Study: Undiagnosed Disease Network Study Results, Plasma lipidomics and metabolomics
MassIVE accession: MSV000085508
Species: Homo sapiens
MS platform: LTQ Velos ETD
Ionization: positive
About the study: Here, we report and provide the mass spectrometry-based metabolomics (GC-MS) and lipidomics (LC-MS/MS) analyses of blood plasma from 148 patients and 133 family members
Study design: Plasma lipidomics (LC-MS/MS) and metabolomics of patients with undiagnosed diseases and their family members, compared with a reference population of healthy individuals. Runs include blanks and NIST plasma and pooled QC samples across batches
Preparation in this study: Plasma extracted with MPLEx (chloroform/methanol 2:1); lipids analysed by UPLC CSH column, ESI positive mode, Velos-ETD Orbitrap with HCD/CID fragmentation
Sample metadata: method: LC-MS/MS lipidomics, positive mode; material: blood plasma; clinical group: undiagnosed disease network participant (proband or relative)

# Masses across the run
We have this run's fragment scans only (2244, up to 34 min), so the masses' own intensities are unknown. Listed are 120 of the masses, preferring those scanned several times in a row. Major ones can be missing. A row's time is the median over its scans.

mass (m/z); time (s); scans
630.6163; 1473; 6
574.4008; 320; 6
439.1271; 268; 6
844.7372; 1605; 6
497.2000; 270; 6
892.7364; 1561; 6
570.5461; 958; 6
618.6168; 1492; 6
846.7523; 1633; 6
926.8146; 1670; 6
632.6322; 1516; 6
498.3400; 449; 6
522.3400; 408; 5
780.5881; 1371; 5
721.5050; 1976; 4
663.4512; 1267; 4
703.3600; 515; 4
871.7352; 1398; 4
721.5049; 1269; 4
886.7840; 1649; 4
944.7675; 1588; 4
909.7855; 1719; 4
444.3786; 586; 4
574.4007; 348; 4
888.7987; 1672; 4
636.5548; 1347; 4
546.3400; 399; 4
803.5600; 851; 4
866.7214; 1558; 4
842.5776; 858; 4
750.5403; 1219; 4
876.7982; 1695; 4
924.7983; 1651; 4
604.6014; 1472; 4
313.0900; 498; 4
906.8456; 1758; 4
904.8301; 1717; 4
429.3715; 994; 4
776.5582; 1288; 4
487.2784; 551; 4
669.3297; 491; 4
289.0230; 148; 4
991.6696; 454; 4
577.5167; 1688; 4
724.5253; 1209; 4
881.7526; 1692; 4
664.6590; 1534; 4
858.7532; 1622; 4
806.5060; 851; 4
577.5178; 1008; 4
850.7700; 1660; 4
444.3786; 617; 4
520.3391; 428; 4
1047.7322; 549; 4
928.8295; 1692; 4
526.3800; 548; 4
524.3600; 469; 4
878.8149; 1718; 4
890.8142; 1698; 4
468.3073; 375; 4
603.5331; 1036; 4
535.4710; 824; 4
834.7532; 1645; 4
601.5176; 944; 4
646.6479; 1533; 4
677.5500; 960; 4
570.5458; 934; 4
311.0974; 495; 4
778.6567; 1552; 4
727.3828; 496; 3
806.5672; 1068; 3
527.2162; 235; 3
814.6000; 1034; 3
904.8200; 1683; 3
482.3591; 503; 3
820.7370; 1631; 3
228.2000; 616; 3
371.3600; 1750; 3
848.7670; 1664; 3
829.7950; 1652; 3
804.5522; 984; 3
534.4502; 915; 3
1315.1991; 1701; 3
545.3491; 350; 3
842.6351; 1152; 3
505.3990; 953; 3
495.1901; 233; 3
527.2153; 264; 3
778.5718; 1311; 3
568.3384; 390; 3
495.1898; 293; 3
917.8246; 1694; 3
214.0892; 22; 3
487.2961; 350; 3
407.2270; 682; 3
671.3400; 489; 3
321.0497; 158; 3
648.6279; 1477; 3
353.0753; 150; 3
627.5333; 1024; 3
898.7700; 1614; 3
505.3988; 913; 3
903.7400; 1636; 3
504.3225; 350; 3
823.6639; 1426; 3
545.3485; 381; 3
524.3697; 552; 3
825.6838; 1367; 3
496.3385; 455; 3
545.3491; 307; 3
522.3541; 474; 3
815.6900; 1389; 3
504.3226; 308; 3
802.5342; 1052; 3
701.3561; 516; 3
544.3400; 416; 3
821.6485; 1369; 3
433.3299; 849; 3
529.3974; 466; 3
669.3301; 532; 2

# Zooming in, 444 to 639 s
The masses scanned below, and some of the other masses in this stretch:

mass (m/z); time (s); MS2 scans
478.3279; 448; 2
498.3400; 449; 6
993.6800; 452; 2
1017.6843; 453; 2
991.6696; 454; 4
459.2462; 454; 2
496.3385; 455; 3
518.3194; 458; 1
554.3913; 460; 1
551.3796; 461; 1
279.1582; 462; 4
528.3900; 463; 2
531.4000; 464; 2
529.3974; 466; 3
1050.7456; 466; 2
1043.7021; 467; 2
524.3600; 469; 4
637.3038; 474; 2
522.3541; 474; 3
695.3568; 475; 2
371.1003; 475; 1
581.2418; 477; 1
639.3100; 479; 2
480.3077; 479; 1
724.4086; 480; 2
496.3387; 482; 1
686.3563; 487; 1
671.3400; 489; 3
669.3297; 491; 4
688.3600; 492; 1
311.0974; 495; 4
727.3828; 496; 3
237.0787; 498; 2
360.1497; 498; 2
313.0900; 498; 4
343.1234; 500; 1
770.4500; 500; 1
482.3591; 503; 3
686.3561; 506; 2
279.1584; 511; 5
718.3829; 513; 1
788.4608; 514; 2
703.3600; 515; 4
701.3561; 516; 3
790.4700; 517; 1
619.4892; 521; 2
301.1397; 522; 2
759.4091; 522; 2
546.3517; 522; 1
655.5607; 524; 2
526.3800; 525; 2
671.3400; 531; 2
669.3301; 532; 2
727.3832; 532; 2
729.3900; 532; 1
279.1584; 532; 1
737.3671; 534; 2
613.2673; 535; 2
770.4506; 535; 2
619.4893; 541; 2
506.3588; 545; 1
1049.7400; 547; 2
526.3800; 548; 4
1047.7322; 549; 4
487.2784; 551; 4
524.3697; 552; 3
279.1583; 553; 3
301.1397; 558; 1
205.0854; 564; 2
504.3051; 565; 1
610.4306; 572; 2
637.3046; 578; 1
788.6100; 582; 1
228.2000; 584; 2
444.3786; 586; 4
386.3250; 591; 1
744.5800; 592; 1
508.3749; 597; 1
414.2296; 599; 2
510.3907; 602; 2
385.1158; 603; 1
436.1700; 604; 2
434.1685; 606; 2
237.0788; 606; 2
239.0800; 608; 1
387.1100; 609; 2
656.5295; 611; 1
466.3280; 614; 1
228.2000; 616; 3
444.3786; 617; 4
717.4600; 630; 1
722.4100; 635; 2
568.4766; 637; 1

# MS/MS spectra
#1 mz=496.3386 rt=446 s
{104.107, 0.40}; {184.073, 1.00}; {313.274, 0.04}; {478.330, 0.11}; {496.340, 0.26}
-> Level 3: LPC 16:0 | C24H50NO7P | [M+H]+.
Peak assignments:
- 496.340 C24H51NO7P+ precursor
- 478.330 C24H49NO6P+ loss of H2O
- 184.073 C5H15NO4P+
- 104.107 C5H14NO+

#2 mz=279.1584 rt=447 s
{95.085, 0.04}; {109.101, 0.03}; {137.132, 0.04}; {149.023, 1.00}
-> [M+H]+ of C16H22O4; a weak lead is Dibutyl phthalate, CCCCOC(=O)c1ccccc1C(=O)OCCCC or something close to it.
Peak assignments:
- 149.023 C8H5O3+ loss of C8H18O
- 95.085 C7H11+ loss of C9H12O4

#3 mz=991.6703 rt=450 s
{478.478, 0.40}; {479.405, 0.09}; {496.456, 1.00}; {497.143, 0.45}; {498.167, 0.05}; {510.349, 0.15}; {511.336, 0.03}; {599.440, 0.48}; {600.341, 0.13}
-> Appears at about the same time as scan 1, and together they fit one molecule, C24H50NO7P, as [M+H]+ there and [2M+H]+ here. The ion is then C48H101N2O14P2+.

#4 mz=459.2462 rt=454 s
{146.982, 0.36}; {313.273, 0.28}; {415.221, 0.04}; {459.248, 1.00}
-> [M+Na]+ of C21H41O7P; a weak lead is C=COP(=O)(O)OCC(O)COC(=O)CCCCCCCCCCCCCCC or something close to it. Class: Glycerophospholipids.
Peak assignments:
- 459.248 C21H41NaO7P+ precursor
- 415.221 C19H37NaO6P+ loss of C2H4O
- 313.273 C19H37O3+ loss of C2H4NaO4P
- 146.982 C2H5NaO4P+
Ranked candidates for C21H41O7P [M+Na]+:
- C=COP(=O)(O)OCC(O)COC(=O)CCCCCCCCCCCCCCC 25%
- CCCCCCCCCCCCCCCC(=O)OCC(O)COP1(=O)OCCO1 (in silico) 10%
- something else 65%

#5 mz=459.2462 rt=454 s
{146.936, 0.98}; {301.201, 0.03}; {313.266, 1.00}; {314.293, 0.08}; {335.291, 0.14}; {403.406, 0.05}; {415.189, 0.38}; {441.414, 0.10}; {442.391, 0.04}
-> Best ion formula, uncertain: C21H41NaO7P+. A better scan would help confirm this.

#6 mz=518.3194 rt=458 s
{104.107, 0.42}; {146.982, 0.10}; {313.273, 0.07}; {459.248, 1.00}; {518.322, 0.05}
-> Comes out with scan 1, and together they fit one molecule, C24H50NO7P, as [M+H]+ there and [M+Na]+ here. Likely the lipid LPC 16:0 (C24H50NO7P, [M+Na]+).
Peak assignments:
- 518.322 C24H50NNaO7P+ precursor
- 459.248 C21H41NaO7P+ loss of C3H9N
- 313.273 C19H37O3+
- 146.982 C2H5NaO4P+
- 104.107 C5H14NO+

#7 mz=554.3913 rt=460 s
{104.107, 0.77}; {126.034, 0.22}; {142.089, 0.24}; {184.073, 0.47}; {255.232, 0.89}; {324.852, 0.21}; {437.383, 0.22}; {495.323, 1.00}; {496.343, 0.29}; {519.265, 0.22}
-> Best ion formula, uncertain: C26H57N3O7P+. A better scan would help confirm this.

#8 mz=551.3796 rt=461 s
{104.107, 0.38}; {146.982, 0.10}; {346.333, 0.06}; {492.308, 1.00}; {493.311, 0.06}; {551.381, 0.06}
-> Losses from the precursor: C3H9N to 492.308. Low-mass fragments fit 104.107 C5H14NO+. No formula scored well. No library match.

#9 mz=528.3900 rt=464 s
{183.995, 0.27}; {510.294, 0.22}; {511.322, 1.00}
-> Best ion formula, uncertain: C29H54NO7+. A better scan would help confirm this. Some main peaks are unassigned, so the spectrum may be mixed.

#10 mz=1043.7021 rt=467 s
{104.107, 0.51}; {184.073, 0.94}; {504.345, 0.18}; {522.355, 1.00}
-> The ion is C52H105N2O14P2+. Class: Glycerophospholipids.
Peak assignments:
- 184.073 C5H15NO4P+
- 104.107 C5H14NO+

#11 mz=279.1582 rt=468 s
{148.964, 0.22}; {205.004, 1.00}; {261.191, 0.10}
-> The ion is C16H23O4+. A better scan would help confirm this. Some main peaks are unassigned, so the spectrum may be mixed.

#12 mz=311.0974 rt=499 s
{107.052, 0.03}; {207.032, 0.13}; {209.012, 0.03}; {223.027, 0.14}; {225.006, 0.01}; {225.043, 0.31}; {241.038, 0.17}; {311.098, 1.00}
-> Reads as siloxane background ion.

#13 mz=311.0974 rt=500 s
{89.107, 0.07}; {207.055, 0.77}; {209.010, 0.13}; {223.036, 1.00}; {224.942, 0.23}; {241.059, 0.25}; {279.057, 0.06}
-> Reads as siloxane background ion. A better scan would help confirm this.

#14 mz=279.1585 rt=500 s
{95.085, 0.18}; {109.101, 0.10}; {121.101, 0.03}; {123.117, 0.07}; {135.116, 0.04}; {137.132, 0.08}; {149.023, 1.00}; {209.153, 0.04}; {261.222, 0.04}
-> C16H23O4+; most likely C16H22O4 as [M+H]+. No structure assigned. Class: Benzene and substituted derivatives.
Peak assignments:
- 149.023 C8H5O3+ loss of C8H18O
- 137.132 C10H17+ loss of C6H6O4
- 123.117 C9H15+ loss of C7H8O4
- 109.101 C8H13+ loss of C8H10O4
- 95.085 C7H11+ loss of C9H12O4

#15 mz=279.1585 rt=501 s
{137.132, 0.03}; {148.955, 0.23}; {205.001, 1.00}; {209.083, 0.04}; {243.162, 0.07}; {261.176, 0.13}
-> The ion is C16H23O4+. A better scan would help confirm this. Some main peaks are unassigned, so the spectrum may be mixed.

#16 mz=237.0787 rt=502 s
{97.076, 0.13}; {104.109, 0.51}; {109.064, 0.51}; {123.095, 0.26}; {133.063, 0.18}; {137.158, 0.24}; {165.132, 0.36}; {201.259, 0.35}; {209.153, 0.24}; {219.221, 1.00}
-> Low-mass fragments fit 109.064 C7H9O+, 97.076 C5H9N2+. No formula scored well. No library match.

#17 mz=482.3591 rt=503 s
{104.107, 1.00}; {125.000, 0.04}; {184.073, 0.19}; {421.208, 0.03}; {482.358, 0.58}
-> Likely the lipid LPC O-16:0 (C24H52NO6P, [M+H]+).
Peak assignments:
- 482.358 C24H53NO6P+ precursor
- 184.073 C5H15NO4P+
- 125.000 C2H6O4P+
- 104.107 C5H14NO+

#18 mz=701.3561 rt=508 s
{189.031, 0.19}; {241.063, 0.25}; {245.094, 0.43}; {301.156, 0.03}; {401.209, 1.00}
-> Best ion formula, uncertain: C35H59O10P2+.
Peak assignments:
- 401.209 C20H34O6P+
- 245.094 C11H18O4P+
- 241.063 C11H14O4P+
- 189.031 C7H10O4P+

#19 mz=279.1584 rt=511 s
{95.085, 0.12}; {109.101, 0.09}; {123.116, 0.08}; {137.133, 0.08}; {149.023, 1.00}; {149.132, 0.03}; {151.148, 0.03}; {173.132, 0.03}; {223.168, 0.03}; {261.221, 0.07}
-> C16H23O4+; most likely C16H22O4 as [M+H]+. No structure assigned. Class: Benzene and substituted derivatives.
Peak assignments:
- 149.023 C8H5O3+ loss of C8H18O
- 137.133 C10H17+ loss of C6H6O4
- 123.116 C9H15+ loss of C7H8O4
- 109.101 C8H13+ loss of C8H10O4
- 95.085 C7H11+ loss of C9H12O4

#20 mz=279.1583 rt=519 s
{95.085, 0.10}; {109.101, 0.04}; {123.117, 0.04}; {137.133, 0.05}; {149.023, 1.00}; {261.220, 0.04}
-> C16H23O4+; most likely C16H22O4 as [M+H]+. No structure assigned. Class: Benzene and substituted derivatives.
Peak assignments:
- 149.023 C8H5O3+ loss of C8H18O
- 137.133 C10H17+ loss of C6H6O4
- 109.101 C8H13+ loss of C8H10O4
- 95.085 C7H11+ loss of C9H12O4

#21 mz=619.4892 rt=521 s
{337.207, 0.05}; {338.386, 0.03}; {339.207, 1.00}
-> Best ion formula, uncertain: C36H68NaO6+. A better scan would help confirm this.

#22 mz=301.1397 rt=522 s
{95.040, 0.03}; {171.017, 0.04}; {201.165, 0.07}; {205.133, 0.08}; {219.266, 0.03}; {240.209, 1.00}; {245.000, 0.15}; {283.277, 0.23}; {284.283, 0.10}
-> The ion is C16H22NaO4+. This ion alone may not settle the call.

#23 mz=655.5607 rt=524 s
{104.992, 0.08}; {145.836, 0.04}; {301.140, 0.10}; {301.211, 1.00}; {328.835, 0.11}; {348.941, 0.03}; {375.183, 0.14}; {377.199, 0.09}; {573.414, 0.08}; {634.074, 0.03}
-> Best ion formula, uncertain: C38H75N2O6+. A better scan would help confirm this.
Peak assignments:
- 301.211 C15H29N2O4+

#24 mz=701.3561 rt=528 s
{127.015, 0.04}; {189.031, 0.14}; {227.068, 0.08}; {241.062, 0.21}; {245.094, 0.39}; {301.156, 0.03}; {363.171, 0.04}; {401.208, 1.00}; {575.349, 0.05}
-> Best ion formula, uncertain: C35H59O10P2+.
Peak assignments:
- 401.208 C20H34O6P+
- 363.171 C20H28O4P+
- 245.094 C11H18O4P+
- 241.062 C11H14O4P+
- 227.068 C7H16O6P+
- 189.031 C7H10O4P+
- 127.015 C2H8O4P+

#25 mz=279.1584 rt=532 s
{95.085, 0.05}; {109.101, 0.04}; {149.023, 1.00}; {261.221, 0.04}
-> [M+H]+ of C16H22O4; a weak lead is Dibutyl phthalate, CCCCOC(=O)c1ccccc1C(=O)OCCCC or something close to it. Class: Benzene and substituted derivatives.
Peak assignments:
- 149.023 C8H5O3+ loss of C8H18O
- 109.101 C8H13+ loss of C8H10O4
- 95.085 C7H11+ loss of C9H12O4

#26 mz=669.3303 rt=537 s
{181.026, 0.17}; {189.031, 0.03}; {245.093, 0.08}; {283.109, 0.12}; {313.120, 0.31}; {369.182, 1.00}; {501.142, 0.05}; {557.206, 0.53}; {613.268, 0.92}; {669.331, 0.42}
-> Losses from the precursor: C4H8 to 613.268. Candidate ion formulas, none certain: C34H55O9P2+ 0.20. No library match.

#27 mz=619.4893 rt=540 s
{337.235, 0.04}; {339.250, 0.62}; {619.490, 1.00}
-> Best ion formula, uncertain: C36H68NaO6+. A better scan would help confirm this.
Peak assignments:
- 619.490 C36H68NaO6+ precursor
- 339.250 C18H36NaO4+
- 337.235 C18H34NaO4+

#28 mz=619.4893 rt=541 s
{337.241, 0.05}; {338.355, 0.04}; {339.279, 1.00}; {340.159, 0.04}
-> Best ion formula, uncertain: C36H68NaO6+. A better scan would help confirm this. Some main peaks are unassigned, so the spectrum may be mixed.

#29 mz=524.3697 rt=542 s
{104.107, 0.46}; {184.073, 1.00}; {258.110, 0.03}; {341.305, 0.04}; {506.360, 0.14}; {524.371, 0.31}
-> lysophosphatidylcholine; LPC 18:0; C26H54NO7P; [M+H]+. Branching and the place of the chain on the backbone are not determined.
Peak assignments:
- 524.371 C26H55NO7P+ precursor
- 506.360 C26H53NO6P+ loss of H2O
- 184.073 C5H15NO4P+
- 104.107 C5H14NO+

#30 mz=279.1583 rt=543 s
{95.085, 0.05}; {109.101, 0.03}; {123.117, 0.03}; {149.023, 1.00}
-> [M+H]+ of C16H22O4; a weak lead is Dibutyl phthalate, CCCCOC(=O)c1ccccc1C(=O)OCCCC or something close to it. Class: Benzene and substituted derivatives.
Peak assignments:
- 149.023 C8H5O3+ loss of C8H18O
- 95.085 C7H11+ loss of C9H12O4

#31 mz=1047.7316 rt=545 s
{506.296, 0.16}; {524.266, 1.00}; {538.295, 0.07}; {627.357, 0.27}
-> Appears at about the same time as scan 29, and together they fit one molecule, C26H54NO7P, as [M+H]+ there and [2M+H]+ here. So this ion is probably C52H109N2O14P2+.

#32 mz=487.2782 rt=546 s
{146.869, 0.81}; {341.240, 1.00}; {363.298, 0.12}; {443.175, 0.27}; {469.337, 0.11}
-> Best ion formula, uncertain: C23H45NaO7P+. A better scan would help confirm this.

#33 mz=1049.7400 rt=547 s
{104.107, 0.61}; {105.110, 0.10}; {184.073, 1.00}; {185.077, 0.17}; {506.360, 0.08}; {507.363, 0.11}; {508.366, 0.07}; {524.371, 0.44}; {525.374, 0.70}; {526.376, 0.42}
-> Best ion formula, uncertain: C52H109N2O14P2+. What was isolated is the M+2 isotope of that ion.

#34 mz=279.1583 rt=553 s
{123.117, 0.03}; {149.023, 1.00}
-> [M+H]+ of C16H22O4; a weak lead is Dibutyl phthalate, CCCCOC(=O)c1ccccc1C(=O)OCCCC or something close to it. Class: Benzene and substituted derivatives.
Peak assignments:
- 149.023 C8H5O3+ loss of C8H18O

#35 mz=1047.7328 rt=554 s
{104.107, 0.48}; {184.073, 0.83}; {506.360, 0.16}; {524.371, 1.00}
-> Comes out with scan 29, and the two masses fit one molecule, C26H54NO7P, as [M+H]+ there and [2M+H]+ here. So this ion is probably C52H109N2O14P2+.
Peak assignments:
- 506.360 C26H53NO6P+
- 184.073 C5H15NO4P+
- 104.107 C5H14NO+

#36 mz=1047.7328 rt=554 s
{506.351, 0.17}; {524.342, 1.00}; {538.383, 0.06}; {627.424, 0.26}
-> This mass peaks at the same time as that of scan 29, and together they fit one molecule, C26H54NO7P, as [M+H]+ there and [2M+H]+ here. That would make the ion C52H109N2O14P2+.

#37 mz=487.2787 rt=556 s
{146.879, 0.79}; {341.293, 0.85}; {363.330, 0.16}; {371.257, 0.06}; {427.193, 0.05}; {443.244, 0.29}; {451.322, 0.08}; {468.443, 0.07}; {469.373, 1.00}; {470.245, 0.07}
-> Best ion formula, uncertain: C23H45NaO7P+. A better scan would help confirm this.

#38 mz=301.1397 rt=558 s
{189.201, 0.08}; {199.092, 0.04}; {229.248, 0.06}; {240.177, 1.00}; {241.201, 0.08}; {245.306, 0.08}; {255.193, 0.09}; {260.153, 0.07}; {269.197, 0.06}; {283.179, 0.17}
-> Best ion formula, uncertain: C16H22NaO4+. A better scan would help confirm this.

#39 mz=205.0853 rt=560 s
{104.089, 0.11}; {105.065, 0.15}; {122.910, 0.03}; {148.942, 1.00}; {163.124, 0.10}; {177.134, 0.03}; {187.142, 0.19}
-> Best ion formula, uncertain: C12H13O3+. A better scan would help confirm this. Some main peaks are unassigned, so the spectrum may be mixed.

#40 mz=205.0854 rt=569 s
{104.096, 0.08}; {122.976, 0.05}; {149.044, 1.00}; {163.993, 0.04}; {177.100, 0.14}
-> Best ion formula, uncertain: C12H13O3+. A better scan would help confirm this. Some main peaks are unassigned, so the spectrum may be mixed.

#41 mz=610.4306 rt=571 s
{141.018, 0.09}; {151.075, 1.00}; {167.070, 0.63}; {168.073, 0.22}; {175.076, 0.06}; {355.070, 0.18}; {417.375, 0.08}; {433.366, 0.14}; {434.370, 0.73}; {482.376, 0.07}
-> C34H60NO8+; most likely C34H56O8 as [M+NH4]+. No structure assigned. Class: Prenol lipids.
Peak assignments:
- 433.366 C28H49O3+ loss of C6H11NO5
- 175.076 C11H11O2+
- 167.070 C9H11O3+
- 151.075 C9H11O2+
- 141.018 C6H5O4+
Ranked candidates for C34H56O8 [M+NH4]+:
- Cc1c(OC2OC(C(=O)O)C(O)C(O)C2O)cc2c(c1C)OC(C)(CCCC(C)CCCC(C)CCCC(C)C)CC2 (in silico) 14%
- something else 86%

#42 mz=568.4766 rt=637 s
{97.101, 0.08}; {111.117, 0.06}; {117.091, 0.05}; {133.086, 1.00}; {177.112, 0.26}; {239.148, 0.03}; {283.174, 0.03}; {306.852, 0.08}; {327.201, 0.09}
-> [M+NH4]+ of C30H62O8; a weak lead is CCCCCCCCCCCCCCCCOCCOCCOCCOCCOCCOCCOCCO or something close to it. Class: Organooxygen compounds.
Peak assignments:
- 327.201 C14H31O8+
- 117.091 C6H13O2+
- 111.117 C8H15+
- 97.101 C7H13+

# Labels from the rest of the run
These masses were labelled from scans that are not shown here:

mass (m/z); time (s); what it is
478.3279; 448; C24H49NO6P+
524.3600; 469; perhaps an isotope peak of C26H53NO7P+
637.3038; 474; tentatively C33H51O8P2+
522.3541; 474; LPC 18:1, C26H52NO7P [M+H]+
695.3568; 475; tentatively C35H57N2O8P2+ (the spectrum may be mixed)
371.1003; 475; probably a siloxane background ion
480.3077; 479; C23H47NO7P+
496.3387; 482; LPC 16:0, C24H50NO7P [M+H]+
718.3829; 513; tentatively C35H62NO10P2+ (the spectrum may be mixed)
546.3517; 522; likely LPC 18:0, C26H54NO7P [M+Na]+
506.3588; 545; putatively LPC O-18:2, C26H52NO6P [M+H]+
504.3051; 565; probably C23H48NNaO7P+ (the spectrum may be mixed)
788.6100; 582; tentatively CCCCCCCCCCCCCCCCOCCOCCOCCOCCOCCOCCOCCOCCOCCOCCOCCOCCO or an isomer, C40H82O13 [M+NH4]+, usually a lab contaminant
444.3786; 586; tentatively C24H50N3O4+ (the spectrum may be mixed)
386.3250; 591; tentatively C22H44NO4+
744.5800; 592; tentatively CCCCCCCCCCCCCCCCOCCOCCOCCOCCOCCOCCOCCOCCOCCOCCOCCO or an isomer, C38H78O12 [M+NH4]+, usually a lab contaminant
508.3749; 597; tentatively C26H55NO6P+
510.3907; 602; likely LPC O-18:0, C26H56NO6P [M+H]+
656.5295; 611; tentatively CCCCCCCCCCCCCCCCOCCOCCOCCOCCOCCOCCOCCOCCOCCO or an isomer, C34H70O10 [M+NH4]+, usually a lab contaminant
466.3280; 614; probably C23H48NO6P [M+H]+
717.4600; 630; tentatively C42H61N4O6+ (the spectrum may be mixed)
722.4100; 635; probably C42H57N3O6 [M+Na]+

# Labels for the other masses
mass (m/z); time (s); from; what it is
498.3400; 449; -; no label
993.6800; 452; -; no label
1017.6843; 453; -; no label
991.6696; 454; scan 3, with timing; probably [2M+H]+ of the molecule that gives 496.3385 (LPC 16:0)
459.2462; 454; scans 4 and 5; tentatively C=COP(=O)(O)OCC(O)COC(=O)CCCCCCCCCCCCCCC or an isomer, C21H41O7P [M+Na]+
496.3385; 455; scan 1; LPC 16:0, C24H50NO7P [M+H]+
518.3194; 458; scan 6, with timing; probably [M+Na]+ of the molecule that gives 496.3385 (LPC 16:0)
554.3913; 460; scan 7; tentatively C26H57N3O7P+
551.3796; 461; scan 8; no label
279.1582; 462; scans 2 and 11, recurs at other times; tentatively Dibutyl phthalate or an isomer, C16H22O4 [M+H]+, usually a lab contaminant (perhaps background, or a peak's tail)
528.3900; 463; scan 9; tentatively C29H54NO7+ (the spectrum may be mixed)
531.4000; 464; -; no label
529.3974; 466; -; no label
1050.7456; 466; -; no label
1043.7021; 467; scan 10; C52H105N2O14P2+
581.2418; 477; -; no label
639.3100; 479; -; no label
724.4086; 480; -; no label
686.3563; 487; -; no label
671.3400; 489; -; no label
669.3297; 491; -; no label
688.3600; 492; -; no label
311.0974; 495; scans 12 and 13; probably a siloxane background ion
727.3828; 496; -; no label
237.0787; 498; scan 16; no label
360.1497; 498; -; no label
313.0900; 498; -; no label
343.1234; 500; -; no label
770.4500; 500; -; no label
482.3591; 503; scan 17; likely LPC O-16:0, C24H52NO6P [M+H]+
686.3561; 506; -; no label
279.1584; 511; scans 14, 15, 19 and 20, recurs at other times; probably C16H22O4 [M+H]+ (perhaps background, or a peak's tail)
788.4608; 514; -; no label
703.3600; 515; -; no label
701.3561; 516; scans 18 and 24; tentatively C35H59O10P2+
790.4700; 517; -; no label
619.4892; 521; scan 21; tentatively C36H68NaO6+
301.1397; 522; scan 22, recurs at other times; probably C16H22NaO4+ (perhaps background, or a peak's tail)
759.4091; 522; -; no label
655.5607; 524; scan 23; tentatively C38H75N2O6+
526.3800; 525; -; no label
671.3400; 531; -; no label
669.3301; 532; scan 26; no label
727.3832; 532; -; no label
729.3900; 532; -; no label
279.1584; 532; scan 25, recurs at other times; tentatively Dibutyl phthalate or an isomer, C16H22O4 [M+H]+, usually a lab contaminant (perhaps background, or a peak's tail)
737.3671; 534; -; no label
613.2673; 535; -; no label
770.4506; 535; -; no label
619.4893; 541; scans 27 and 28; tentatively C36H68NaO6+
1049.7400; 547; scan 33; perhaps an isotope peak of C52H109N2O14P2+
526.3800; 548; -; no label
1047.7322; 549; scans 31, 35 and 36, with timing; probably [2M+H]+ of the molecule that gives 524.3697 (LPC 18:0)
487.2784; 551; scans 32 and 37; tentatively C23H45NaO7P+
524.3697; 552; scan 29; LPC 18:0, C26H54NO7P [M+H]+
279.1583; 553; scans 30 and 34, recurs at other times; tentatively Dibutyl phthalate or an isomer, C16H22O4 [M+H]+, usually a lab contaminant (perhaps background, or a peak's tail)
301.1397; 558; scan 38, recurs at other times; tentatively C16H22NaO4+ (perhaps background, or a peak's tail)
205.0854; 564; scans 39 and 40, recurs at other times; tentatively C12H13O3+ (the spectrum may be mixed) (perhaps background, or a peak's tail)
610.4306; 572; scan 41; probably C34H56O8 [M+NH4]+
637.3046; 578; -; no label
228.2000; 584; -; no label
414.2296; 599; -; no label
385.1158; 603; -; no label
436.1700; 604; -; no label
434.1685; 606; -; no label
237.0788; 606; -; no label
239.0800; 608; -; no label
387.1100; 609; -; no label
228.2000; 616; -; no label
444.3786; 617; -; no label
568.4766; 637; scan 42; tentatively CCCCCCCCCCCCCCCCOCCOCCOCCOCCOCCOCCOCCO or an isomer, C30H62O8 [M+NH4]+, usually a lab contaminant

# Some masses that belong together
- At 455 s, 3 masses probably come from one molecule, LPC 16:0 (C24H50NO7P): 496.3385 [M+H]+, 518.3194 [M+Na]+ and 991.6696 [2M+H]+.
- At 552 s, 2 masses probably come from one molecule, LPC 18:0 (C26H54NO7P): 524.3697 [M+H]+ and 1047.7322 [2M+H]+.